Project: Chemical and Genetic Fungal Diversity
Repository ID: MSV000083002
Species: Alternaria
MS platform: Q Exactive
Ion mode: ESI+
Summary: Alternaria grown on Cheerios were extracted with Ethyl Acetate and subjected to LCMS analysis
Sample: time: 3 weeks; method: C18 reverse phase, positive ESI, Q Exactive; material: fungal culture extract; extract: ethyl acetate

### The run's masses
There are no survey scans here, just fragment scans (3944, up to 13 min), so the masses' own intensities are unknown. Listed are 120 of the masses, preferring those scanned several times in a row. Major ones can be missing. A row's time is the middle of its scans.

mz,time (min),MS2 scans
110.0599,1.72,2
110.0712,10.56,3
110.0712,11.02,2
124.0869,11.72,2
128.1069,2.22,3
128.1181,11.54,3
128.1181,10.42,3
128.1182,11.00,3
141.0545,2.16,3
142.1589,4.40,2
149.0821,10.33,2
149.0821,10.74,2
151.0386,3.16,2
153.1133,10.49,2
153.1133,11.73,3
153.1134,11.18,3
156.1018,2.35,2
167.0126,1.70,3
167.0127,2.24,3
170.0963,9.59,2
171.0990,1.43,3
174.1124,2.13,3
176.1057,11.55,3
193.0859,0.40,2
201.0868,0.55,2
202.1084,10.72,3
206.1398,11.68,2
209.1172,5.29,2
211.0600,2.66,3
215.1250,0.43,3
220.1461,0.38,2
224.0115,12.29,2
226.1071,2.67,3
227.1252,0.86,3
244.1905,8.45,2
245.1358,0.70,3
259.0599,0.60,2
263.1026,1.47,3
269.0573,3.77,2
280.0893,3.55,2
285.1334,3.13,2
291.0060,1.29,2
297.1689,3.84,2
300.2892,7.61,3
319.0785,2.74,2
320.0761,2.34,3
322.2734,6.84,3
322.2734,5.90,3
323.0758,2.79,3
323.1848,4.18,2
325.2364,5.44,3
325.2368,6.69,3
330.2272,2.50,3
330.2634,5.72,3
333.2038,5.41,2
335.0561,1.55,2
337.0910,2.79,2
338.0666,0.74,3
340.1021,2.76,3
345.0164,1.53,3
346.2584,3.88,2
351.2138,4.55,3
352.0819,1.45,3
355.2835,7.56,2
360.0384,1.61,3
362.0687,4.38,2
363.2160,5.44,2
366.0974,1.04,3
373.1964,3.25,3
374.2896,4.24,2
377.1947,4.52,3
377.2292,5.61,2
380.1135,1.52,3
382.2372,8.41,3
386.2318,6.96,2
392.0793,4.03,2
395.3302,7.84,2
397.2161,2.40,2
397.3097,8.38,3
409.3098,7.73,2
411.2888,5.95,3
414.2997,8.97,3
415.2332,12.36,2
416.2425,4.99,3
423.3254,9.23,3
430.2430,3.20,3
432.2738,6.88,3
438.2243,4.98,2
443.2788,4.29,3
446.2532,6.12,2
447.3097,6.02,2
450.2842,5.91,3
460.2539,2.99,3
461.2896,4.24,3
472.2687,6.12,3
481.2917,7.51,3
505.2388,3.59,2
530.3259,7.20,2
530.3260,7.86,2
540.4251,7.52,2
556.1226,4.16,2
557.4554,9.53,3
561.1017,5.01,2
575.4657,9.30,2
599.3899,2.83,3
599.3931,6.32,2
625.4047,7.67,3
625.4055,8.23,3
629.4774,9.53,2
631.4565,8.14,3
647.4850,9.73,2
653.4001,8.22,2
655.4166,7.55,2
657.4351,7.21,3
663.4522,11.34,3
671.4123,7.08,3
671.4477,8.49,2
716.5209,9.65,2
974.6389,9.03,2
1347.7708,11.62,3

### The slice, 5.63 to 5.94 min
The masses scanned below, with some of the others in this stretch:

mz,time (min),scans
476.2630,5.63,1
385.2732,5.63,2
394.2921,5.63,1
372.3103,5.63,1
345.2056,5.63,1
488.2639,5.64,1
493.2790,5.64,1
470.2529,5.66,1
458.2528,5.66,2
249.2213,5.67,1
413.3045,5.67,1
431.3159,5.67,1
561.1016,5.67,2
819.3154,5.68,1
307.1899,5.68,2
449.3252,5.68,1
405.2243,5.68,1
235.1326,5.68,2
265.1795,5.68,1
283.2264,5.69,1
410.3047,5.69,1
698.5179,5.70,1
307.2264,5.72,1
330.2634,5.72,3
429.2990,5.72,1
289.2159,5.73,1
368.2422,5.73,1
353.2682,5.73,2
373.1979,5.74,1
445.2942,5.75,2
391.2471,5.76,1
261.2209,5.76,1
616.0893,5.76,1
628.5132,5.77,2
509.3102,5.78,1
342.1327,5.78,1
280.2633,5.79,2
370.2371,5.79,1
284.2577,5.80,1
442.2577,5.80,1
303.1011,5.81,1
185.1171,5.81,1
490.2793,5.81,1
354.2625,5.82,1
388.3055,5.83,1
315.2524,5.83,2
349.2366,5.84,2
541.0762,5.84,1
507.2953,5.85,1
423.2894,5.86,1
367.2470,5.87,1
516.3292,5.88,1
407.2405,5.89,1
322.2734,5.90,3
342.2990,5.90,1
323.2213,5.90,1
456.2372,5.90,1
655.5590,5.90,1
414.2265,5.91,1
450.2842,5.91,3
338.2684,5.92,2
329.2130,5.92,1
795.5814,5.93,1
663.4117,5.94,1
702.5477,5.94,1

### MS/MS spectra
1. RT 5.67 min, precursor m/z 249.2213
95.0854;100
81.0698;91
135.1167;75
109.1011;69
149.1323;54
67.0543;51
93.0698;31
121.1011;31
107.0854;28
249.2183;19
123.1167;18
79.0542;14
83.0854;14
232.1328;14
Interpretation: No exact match. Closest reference: FA 16:1 ([M+H-H2O]+ 237.2213), shifted by +12.0000 (+C). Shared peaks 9, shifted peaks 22. Ion formula C17H29O+. Treat the relationship as a lead only.
Annotated peaks:
  249.2183 C17H29O+ (precursor)
  149.1323 C11H17+ (C6H12O lost)
  135.1167 C10H15+ (C7H14O lost)
  123.1167 C9H15+ (C8H14O lost)
  109.1011 C8H13+ (C9H16O lost)
  107.0854 C8H11+ (C9H18O lost)
  95.0854 C7H11+ (C10H18O lost)
  93.0698 C7H9+ (C10H20O lost)
  83.0854 C6H11+ (C11H18O lost)
  81.0698 C6H9+ (C11H20O lost)
  79.0542 C6H7+ (C11H22O lost)
  67.0543 C5H7+ (C12H22O lost)

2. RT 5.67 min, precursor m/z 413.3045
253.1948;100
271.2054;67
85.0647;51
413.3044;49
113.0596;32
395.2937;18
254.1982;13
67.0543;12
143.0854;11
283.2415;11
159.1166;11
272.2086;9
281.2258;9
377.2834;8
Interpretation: Composition C27H41O3+; not identified further. Estimated probability 0.99. Likely class: Steroids and steroid derivatives.
Annotated peaks:
  413.3044 C27H41O3+ (precursor)
  395.2937 C27H39O2+ (H2O lost)
  377.2834 C27H37O+ (2 H2O lost)
  283.2415 C21H31+ (C6H10O3 lost)
  281.2258 C21H29+ (C6H12O3 lost)
  271.2054 C19H27O+ (C8H14O2 lost)
  253.1948 C19H25+ (C8H16O3 lost)
  159.1166 C12H15+
  143.0854 C11H11+
  113.0596 C6H9O2+
  85.0647 C5H9O+
  67.0543 C5H7+

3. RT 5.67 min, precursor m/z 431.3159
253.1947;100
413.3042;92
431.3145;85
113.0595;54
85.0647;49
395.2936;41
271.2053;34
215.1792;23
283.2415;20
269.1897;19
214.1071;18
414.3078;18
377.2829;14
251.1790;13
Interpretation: Tentative composition C27H43O4+. Estimated probability 0.81. Likely class: Steroids and steroid derivatives.
Annotated peaks:
  431.3145 C27H43O4+ (precursor)
  413.3042 C27H41O3+ (H2O lost)
  395.2936 C27H39O2+ (2 H2O lost)
  377.2829 C27H37O+ (3 H2O lost)
  283.2415 C21H31+ (C6H12O4 lost)
  271.2053 C19H27O+ (C8H16O3 lost)
  269.1897 C19H25O+ (C8H18O3 lost)
  253.1947 C19H25+ (C8H18O4 lost)
  215.1792 C16H23+
  113.0595 C6H9O2+
  85.0647 C5H9O+

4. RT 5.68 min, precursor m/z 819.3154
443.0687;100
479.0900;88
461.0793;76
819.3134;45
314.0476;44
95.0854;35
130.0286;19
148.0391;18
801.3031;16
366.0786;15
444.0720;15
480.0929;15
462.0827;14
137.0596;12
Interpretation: Precursor loses H2O to 801.3031. By mass alone: 95.0854 C7H11+. Formula: undetermined. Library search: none.

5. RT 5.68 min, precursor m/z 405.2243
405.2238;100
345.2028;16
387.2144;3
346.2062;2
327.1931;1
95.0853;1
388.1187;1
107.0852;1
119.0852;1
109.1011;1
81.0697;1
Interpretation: Ion C21H34NaO6+, likely [M+Na]+ of C21H34O6; structure open. Estimated probability 0.99. Likely class: Prenol lipids.
Annotated peaks:
  405.2238 C21H34NaO6+ (precursor)
  387.2144 C21H32NaO5+ (H2O lost)
  345.2028 C19H30NaO4+ (C2H4O2 lost)
  327.1931 C19H28NaO3+ (C2H6O3 lost)
  95.0853 C7H11+

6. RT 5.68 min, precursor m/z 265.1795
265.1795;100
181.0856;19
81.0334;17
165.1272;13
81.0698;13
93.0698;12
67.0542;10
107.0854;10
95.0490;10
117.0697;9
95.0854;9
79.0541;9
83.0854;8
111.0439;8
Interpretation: Composition C16H25O3+; not identified further. Estimated probability 1.00.
Annotated peaks:
  265.1795 C16H25O3+ (precursor)
  181.0856 C10H13O3+ (C6H12 lost)
  165.1272 C11H17O+ (C5H8O2 lost)
  117.0697 C9H9+ (C7H16O3 lost)
  111.0439 C6H7O2+ (C10H18O lost)
  107.0854 C8H11+ (C8H14O3 lost)
  95.0854 C7H11+ (C9H14O3 lost)
  95.0490 C6H7O+ (C10H18O2 lost)
  93.0698 C7H9+ (C9H16O3 lost)
  83.0854 C6H11+ (C10H14O3 lost)
  81.0698 C6H9+ (C10H16O3 lost)
  81.0334 C5H5O+ (C11H20O2 lost)
  79.0541 C6H7+ (C10H18O3 lost)
  67.0542 C5H7+ (C11H18O3 lost)

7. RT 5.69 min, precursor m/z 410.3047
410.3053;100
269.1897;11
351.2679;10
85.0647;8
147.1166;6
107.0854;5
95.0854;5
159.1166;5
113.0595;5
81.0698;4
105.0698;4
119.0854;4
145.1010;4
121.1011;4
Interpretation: Composition C27H40NO2+; not identified further. Estimated probability 0.93.
Annotated peaks:
  410.3053 C27H40NO2+ (precursor)
  351.2679 C25H35O+ (C2H5NO lost)
  269.1897 C19H25O+ (C8H15NO lost)
  159.1166 C12H15+
  147.1166 C11H15+
  145.1010 C11H13+
  119.0854 C9H11+
  113.0595 C6H9O2+
  107.0854 C8H11+
  105.0698 C8H9+
  95.0854 C7H11+
  85.0647 C5H9O+
  81.0698 C6H9+

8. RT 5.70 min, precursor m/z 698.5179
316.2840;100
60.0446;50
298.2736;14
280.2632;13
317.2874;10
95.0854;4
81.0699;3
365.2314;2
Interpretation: Formula candidates: C39H72NO9+, score 0.53. The first would be C39H71NO9 as [M+H]+. Assuming C39H72NO9+: peaks explained: 316.2840 C18H38NO3+, 298.2736 C18H36NO2+, 280.2632 C18H34NO+, 60.0446 C2H6NO+. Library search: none.

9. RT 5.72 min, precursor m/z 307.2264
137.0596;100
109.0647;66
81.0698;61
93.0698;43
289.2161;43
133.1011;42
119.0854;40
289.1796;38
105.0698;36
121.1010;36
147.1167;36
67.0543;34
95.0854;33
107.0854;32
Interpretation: Composition C19H31O3+; not identified further. Estimated probability 1.00.
Annotated peaks:
  289.2161 C19H29O2+ (H2O lost)
  147.1167 C11H15+ (C8H16O3 lost)
  137.0596 C8H9O2+ (C11H22O lost)
  133.1011 C10H13+ (C9H18O3 lost)
  119.0854 C9H11+ (C10H20O3 lost)
  109.0647 C7H9O+ (C12H22O2 lost)
  107.0854 C8H11+
  105.0698 C8H9+
  95.0854 C7H11+
  93.0698 C7H9+
  81.0698 C6H9+
  67.0543 C5H7+

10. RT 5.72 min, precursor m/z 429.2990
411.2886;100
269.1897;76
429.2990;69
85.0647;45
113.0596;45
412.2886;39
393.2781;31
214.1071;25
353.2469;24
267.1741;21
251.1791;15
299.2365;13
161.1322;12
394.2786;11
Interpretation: Composition C27H41O4+; not identified further. Estimated probability 1.00. Likely class: Steroids and steroid derivatives.
Annotated peaks:
  429.2990 C27H41O4+ (precursor)
  411.2886 C27H39O3+ (H2O lost)
  393.2781 C27H37O2+ (2 H2O lost)
  353.2469 C24H33O2+ (C3H8O2 lost)
  299.2365 C21H31O+ (C6H10O3 lost)
  269.1897 C19H25O+ (C8H16O3 lost)
  267.1741 C19H23O+ (C8H18O3 lost)
  251.1791 C19H23+ (C8H18O4 lost)
  161.1322 C12H17+
  113.0596 C6H9O2+
  85.0647 C5H9O+

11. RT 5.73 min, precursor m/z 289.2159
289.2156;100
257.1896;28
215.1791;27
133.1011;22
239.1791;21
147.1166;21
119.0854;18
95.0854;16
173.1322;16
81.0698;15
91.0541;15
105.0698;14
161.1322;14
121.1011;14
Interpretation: Composition C19H29O2+; not identified further. Estimated probability 1.00.
Annotated peaks:
  289.2156 C19H29O2+ (precursor)
  257.1896 C18H25O+ (CH4O lost)
  239.1791 C18H23+
  215.1791 C16H23+ (C3H6O2 lost)
  173.1322 C13H17+ (C6H12O2 lost)
  161.1322 C12H17+ (C7H12O2 lost)
  147.1166 C11H15+ (C8H14O2 lost)
  133.1011 C10H13+ (C9H16O2 lost)
  119.0854 C9H11+ (C10H18O2 lost)
  105.0698 C8H9+ (C11H20O2 lost)
  95.0854 C7H11+ (C12H18O2 lost)
  91.0541 C7H7+ (C12H22O2 lost)
  81.0698 C6H9+

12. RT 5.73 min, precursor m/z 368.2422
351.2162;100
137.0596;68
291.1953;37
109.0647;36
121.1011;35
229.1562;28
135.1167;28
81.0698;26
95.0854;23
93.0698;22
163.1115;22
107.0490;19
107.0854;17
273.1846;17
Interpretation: Composition C20H34NO5+; not identified further. Estimated probability 0.99.
Annotated peaks:
  351.2162 C20H31O5+ (NH3 lost)
  291.1953 C18H27O3+ (C2H7NO2 lost)
  273.1846 C18H25O2+
  163.1115 C11H15O+
  137.0596 C8H9O2+
  135.1167 C10H15+
  109.0647 C7H9O+
  107.0854 C8H11+
  107.0490 C7H7O+
  95.0854 C7H11+
  93.0698 C7H9+
  81.0698 C6H9+

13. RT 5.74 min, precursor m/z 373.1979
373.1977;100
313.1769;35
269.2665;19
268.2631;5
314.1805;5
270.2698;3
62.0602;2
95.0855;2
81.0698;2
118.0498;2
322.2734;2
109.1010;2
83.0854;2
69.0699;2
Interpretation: Ion C20H30NaO5+, likely [M+Na]+ of C20H30O5; structure open. Estimated probability 0.94.
Annotated peaks:
  373.1977 C20H30NaO5+ (precursor)
  313.1769 C18H26NaO3+ (C2H4O2 lost)
  109.1010 C8H13+
  95.0855 C7H11+
  83.0854 C6H11+
  81.0698 C6H9+
  69.0699 C5H9+
Chance of each structure for C20H30O5 [M+Na]+:
  CCC=CCC1C(=O)C=CC1(CCCCCCCC(=O)O)OC(C)=O (0.08)
  CCC=CCC1=C(CCCCC(CCC(=O)O)OC(C)=O)CCC1=O (0.05)
  other (0.87)

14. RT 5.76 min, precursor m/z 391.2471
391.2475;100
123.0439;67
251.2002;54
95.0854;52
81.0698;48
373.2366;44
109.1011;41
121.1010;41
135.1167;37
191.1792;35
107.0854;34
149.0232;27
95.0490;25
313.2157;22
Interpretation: Composition C23H35O5+; not identified further. Estimated probability 1.00. Likely class: Prenol lipids.
Annotated peaks:
  391.2475 C23H35O5+ (precursor)
  373.2366 C23H33O4+ (H2O lost)
  313.2157 C21H29O2+ (C2H6O3 lost)
  251.2002 C16H27O2+ (C7H8O3 lost)
  191.1792 C14H23+
  149.0232 C8H5O3+
  135.1167 C10H15+
  123.0439 C7H7O2+
  109.1011 C8H13+
  107.0854 C8H11+
  95.0854 C7H11+
  95.0490 C6H7O+
  81.0698 C6H9+

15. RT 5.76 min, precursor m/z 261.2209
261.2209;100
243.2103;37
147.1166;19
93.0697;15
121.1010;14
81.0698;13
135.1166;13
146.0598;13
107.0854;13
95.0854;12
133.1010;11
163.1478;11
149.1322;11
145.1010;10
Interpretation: Composition C18H29O+; not identified further. Estimated probability 1.00.
Annotated peaks:
  261.2209 C18H29O+ (precursor)
  243.2103 C18H27+ (H2O lost)
  163.1478 C12H19+ (C6H10O lost)
  149.1322 C11H17+ (C7H12O lost)
  147.1166 C11H15+ (C7H14O lost)
  145.1010 C11H13+ (C7H16O lost)
  135.1166 C10H15+ (C8H14O lost)
  133.1010 C10H13+ (C8H16O lost)
  107.0854 C8H11+ (C10H18O lost)
  95.0854 C7H11+ (C11H18O lost)
  93.0697 C7H9+ (C11H20O lost)
  81.0698 C6H9+ (C12H20O lost)

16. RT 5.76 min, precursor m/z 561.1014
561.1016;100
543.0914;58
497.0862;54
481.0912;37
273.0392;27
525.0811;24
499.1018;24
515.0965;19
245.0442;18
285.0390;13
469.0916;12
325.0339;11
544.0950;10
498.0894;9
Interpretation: Ion C29H21O12+, likely [M+H]+ of C29H20O12; structure open. Estimated probability 0.98.
Annotated peaks:
  561.1016 C29H21O12+ (precursor)
  543.0914 C29H19O11+ (H2O lost)
  525.0811 C29H17O10+ (2 H2O lost)
  515.0965 C28H19O10+ (CH2O2 lost)
  499.1018 C28H19O9+ (CH2O3 lost)
  497.0862 C28H17O9+ (CH2O2 + H2O lost)
  481.0912 C28H17O8+ (CH4O4 lost)
  469.0916 C27H17O8+ (C2H4O4 lost)
  325.0339 C17H9O7+
  285.0390 C15H9O6+
  273.0392 C14H9O6+
  245.0442 C13H9O5+
Chance of each structure for C29H20O12 [M+H]+:
  Alternarlactone B, COc1cc(O)c2c(c1)C1=CC(=O)C3(O)Oc4c(O)cc5oc(=O)c6c(O)cc(OC)cc6c5c4C3C1(C)OC2=O (0.13)
  Verrulactone E, COc1cc(O)c2c(c1)C1=CC(=O)C3(O)c4c(OC)cc(O)c5c(=O)oc6cc(O)c(O)c(c6c45)C3C1(C)OC2=O (0.10)
  other (0.77)

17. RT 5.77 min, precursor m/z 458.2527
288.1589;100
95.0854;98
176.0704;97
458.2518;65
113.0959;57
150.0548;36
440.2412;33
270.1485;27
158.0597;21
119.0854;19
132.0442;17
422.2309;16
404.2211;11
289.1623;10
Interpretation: Composition C26H36NO6+; not identified further. Estimated probability 0.94.
Annotated peaks:
  458.2518 C26H36NO6+ (precursor)
  440.2412 C26H34NO5+ (H2O lost)
  422.2309 C26H32NO4+ (2 H2O lost)
  404.2211 C26H30NO3+ (3 H2O lost)
  288.1589 C17H22NO3+ (C9H14O3 lost)
  270.1485 C17H20NO2+ (C9H16O4 lost)
  176.0704 C10H10NO2+
  158.0597 C10H8NO+
  150.0548 C8H8NO2+
  132.0442 C8H6NO+
  119.0854 C9H11+
  113.0959 C7H13O+
  95.0854 C7H11+

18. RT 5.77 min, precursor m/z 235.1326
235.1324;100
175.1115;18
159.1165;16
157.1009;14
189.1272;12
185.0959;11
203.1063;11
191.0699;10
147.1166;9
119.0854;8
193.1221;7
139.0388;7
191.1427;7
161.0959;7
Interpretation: Composition C14H19O3+; not identified further. Estimated probability 1.00. Likely class: Pyrans.
Annotated peaks:
  235.1324 C14H19O3+ (precursor)
  203.1063 C13H15O2+ (CH4O lost)
  193.1221 C12H17O2+ (C2H2O lost)
  191.1427 C13H19O+ (CO2 lost)
  191.0699 C11H11O3+ (C3H8 lost)
  189.1272 C13H17O+ (CH2O2 lost)
  185.0959 C13H13O+
  175.1115 C12H15O+ (C2H4O2 lost)
  161.0959 C11H13O+ (C3H6O2 lost)
  159.1165 C12H15+ (C2H4O3 lost)
  157.1009 C12H13+ (C2H6O3 lost)
  147.1166 C11H15+ (C3H4O3 lost)
  139.0388 C7H7O3+ (C7H12 lost)
  119.0854 C9H11+ (C5H8O3 lost)

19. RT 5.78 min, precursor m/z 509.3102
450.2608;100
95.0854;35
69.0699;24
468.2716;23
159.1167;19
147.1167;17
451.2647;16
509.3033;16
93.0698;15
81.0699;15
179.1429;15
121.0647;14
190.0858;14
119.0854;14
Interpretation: Composition C28H45O8+; not identified further. Estimated probability 1.00.
Annotated peaks:
  468.2716 C25H40O8+•
  450.2608 C25H38O7+•
  179.1429 C12H19O+
  159.1167 C12H15+
  147.1167 C11H15+
  121.0647 C8H9O+
  119.0854 C9H11+
  95.0854 C7H11+
  93.0698 C7H9+
  81.0699 C6H9+
  69.0699 C5H9+

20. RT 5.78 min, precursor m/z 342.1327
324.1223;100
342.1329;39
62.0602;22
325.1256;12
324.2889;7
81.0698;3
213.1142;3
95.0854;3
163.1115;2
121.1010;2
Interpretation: Ion C19H20NO5+, likely [M+H]+ of C19H19NO5; structure open. Estimated probability 0.89.
Annotated peaks:
  342.1329 C19H20NO5+ (precursor)
  324.1223 C19H18NO4+ (H2O lost)
  62.0602 C2H8NO+

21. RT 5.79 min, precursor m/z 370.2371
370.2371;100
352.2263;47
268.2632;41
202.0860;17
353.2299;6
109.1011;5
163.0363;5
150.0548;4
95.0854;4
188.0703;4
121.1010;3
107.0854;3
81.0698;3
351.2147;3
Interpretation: Composition C23H32NO3+; not identified further. Estimated probability 0.99.
Annotated peaks:
  370.2371 C23H32NO3+ (precursor)
  352.2263 C23H30NO2+ (H2O lost)
  202.0860 C12H12NO2+ (C11H20O lost)
  188.0703 C11H10NO2+ (C12H22O lost)
  150.0548 C8H8NO2+
  109.1011 C8H13+
  107.0854 C8H11+
  95.0854 C7H11+
  81.0698 C6H9+

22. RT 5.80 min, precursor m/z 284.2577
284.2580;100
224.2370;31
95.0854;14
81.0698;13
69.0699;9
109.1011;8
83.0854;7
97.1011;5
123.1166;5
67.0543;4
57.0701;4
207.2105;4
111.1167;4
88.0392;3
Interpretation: Ion C17H34NO2+, likely [M+H]+ of C17H33NO2; structure open. Estimated probability 0.79.
Annotated peaks:
  284.2580 C17H34NO2+ (precursor)
  224.2370 C15H30N+ (C2H4O2 lost)
  207.2105 C15H27+ (C2H7NO2 lost)
  123.1166 C9H15+ (C8H19NO2 lost)
  111.1167 C8H15+ (C9H19NO2 lost)
  109.1011 C8H13+ (C9H21NO2 lost)
  97.1011 C7H13+ (C10H21NO2 lost)
  95.0854 C7H11+ (C10H23NO2 lost)
  88.0392 C3H6NO2+ (C14H28 lost)
  83.0854 C6H11+
  81.0698 C6H9+
  69.0699 C5H9+
  67.0543 C5H7+
  57.0701 C4H9+

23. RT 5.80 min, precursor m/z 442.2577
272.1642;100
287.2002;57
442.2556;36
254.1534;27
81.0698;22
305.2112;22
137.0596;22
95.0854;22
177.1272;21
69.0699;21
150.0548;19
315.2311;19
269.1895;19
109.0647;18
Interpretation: Tentative composition C26H36NO5+. Estimated probability 0.67.
Annotated peaks:
  442.2556 C26H36NO5+ (precursor)
  315.2311 C21H31O2+ (C5H5NO3 lost)
  305.2112 C19H29O3+ (C7H7NO2 lost)
  287.2002 C19H27O2+ (C7H9NO3 lost)
  272.1642 C17H22NO2+ (C9H14O3 lost)
  269.1895 C19H25O+ (C7H11NO4 lost)
  254.1534 C17H20NO+ (C9H16O4 lost)
  177.1272 C12H17O+
  150.0548 C8H8NO2+
  137.0596 C8H9O2+
  109.0647 C7H9O+
  95.0854 C7H11+
  81.0698 C6H9+
  69.0699 C5H9+

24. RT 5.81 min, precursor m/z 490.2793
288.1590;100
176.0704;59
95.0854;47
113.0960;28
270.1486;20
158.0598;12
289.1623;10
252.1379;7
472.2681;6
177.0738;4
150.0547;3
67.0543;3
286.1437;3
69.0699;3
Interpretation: Tentative composition C27H40NO7+. Estimated probability 0.76.
Annotated peaks:
  472.2681 C27H38NO6+ (H2O lost)
  288.1590 C17H22NO3+
  270.1486 C17H20NO2+
  252.1379 C17H18NO+
  176.0704 C10H10NO2+
  158.0598 C10H8NO+
  113.0960 C7H13O+
  95.0854 C7H11+

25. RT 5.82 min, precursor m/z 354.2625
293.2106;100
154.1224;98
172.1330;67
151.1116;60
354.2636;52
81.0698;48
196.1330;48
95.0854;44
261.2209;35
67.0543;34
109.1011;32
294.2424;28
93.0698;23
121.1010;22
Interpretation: Composition C20H36NO4+; not identified further. Estimated probability 0.94.
Annotated peaks:
  354.2636 C20H36NO4+ (precursor)
  294.2424 C18H32NO2+ (C2H4O2 lost)
  293.2106 C18H29O3+ (C2H7NO lost)
  261.2209 C18H29O+ (C2H7NO3 lost)
  196.1330 C11H18NO2+ (C9H18O2 lost)
  172.1330 C9H18NO2+ (C11H18O2 lost)
  154.1224 C9H16NO+
  151.1116 C10H15O+
  109.1011 C8H13+
  95.0854 C7H11+
  93.0698 C7H9+
  81.0698 C6H9+
  67.0543 C5H7+

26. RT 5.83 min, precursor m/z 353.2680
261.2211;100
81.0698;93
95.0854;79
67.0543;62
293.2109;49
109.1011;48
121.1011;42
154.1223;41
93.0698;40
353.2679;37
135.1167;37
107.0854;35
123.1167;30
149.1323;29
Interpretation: Lipid MG 18:3 (C21H36O4, [M+H]+); chains and positions are not fixed. Estimated probability 0.91.
Annotated peaks:
  353.2679 C21H37O4+ (precursor)
  293.2109 C18H29O3+ (C3H8O lost)
  261.2211 C18H29O+ (C3H8O3 lost)
  149.1323 C11H17+
  135.1167 C10H15+
  123.1167 C9H15+
  109.1011 C8H13+
  107.0854 C8H11+
  95.0854 C7H11+
  93.0698 C7H9+
  81.0698 C6H9+
  67.0543 C5H7+

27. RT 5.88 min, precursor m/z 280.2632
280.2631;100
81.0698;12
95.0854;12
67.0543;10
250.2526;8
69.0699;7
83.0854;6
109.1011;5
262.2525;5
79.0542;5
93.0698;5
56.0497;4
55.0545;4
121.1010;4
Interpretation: Composition C18H34NO+; not identified further. Estimated probability 0.99.
Annotated peaks:
  280.2631 C18H34NO+ (precursor)
  262.2525 C18H32N+ (H2O lost)
  250.2526 C17H32N+ (CH2O lost)
  109.1011 C8H13+ (C10H21NO lost)
  95.0854 C7H11+ (C11H23NO lost)
  93.0698 C7H9+ (C11H25NO lost)
  83.0854 C6H11+ (C12H23NO lost)
  81.0698 C6H9+ (C12H25NO lost)
  79.0542 C6H7+
  69.0699 C5H9+
  67.0543 C5H7+
  56.0497 C3H6N+
  55.0545 C4H7+

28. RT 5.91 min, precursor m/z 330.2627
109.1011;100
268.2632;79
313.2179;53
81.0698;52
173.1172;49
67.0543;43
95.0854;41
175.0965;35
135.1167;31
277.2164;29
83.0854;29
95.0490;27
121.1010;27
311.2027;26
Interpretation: Composition C18H36NO4+; not identified further. Estimated probability 1.00.
Annotated peaks:
  277.2164 C18H29O2+ (2 H2O + NH3 lost)
  268.2632 C17H34NO+ (CH2O3 lost)
  175.0965 C8H15O4+ (C10H21N lost)
  173.1172 C9H17O3+ (C9H19NO lost)
  135.1167 C10H15+
  109.1011 C8H13+
  95.0854 C7H11+
  95.0490 C6H7O+
  83.0854 C6H11+
  81.0698 C6H9+
  67.0543 C5H7+

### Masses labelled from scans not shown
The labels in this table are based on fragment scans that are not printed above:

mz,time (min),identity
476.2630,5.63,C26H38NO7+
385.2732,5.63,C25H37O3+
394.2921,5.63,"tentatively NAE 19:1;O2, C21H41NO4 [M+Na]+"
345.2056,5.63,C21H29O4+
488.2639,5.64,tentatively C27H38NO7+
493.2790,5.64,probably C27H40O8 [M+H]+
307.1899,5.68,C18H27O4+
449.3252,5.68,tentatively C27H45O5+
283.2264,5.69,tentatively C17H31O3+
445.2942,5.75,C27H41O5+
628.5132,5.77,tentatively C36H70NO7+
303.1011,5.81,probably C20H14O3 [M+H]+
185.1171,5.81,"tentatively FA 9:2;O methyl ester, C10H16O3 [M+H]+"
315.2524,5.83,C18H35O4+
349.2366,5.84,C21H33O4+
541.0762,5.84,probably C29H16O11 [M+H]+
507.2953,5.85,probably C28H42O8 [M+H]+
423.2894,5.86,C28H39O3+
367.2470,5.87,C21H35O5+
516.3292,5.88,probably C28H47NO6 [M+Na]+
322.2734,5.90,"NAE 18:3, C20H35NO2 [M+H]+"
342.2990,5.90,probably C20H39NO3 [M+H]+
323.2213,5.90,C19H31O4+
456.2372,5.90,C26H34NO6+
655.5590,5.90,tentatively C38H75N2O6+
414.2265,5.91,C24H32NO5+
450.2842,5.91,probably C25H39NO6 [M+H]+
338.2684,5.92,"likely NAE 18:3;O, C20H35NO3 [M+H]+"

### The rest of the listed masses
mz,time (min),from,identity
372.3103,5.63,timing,probably [M+H]+ of the molecule that gives 394.2921 (tentatively NAE 19:1;O2)
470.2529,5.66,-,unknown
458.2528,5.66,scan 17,C26H36NO6+
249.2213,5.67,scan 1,C17H29O+
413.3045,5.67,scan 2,C27H41O3+
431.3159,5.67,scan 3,tentatively C27H43O4+
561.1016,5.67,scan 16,probably C29H20O12 [M+H]+
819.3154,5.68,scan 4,unknown
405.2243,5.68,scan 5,probably C21H34O6 [M+Na]+
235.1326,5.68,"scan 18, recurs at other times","C14H19O3+ (perhaps background, or a peak's tail)"
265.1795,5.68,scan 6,C16H25O3+
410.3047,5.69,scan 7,C27H40NO2+
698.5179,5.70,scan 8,unknown
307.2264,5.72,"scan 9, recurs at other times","C19H31O3+ (perhaps background, or a peak's tail)"
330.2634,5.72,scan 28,C18H36NO4+
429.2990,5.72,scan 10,C27H41O4+
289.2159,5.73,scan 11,C19H29O2+
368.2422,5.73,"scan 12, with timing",probably [M+NH4]+ of the molecule that gives 373.1979 (C20H30O5)
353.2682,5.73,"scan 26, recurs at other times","MG 18:3, C21H36O4 [M+H]+ (perhaps background, or a peak's tail)"
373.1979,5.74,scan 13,probably C20H30O5 [M+Na]+
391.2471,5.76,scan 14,C23H35O5+
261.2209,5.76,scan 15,C18H29O+
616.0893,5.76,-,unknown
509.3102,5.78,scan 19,C28H45O8+
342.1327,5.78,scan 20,probably C19H19NO5 [M+H]+
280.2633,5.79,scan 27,C18H34NO+
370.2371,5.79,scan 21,C23H32NO3+
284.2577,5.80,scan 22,probably C17H33NO2 [M+H]+
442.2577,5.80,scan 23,tentatively C26H36NO5+
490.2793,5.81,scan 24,tentatively C27H40NO7+
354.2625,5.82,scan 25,C20H36NO4+
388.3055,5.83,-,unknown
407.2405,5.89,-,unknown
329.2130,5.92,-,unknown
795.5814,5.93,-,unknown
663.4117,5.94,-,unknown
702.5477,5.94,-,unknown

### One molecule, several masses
- At 5.63 min, 2 masses probably come from one molecule, tentatively NAE 19:1;O2 (C21H41NO4): 394.2921 [M+Na]+ and 372.3103 [M+H]+.
- At 5.74 min, 2 masses probably come from one molecule, C20H30O5: 373.1979 [M+Na]+ and 368.2422 [M+NH4]+.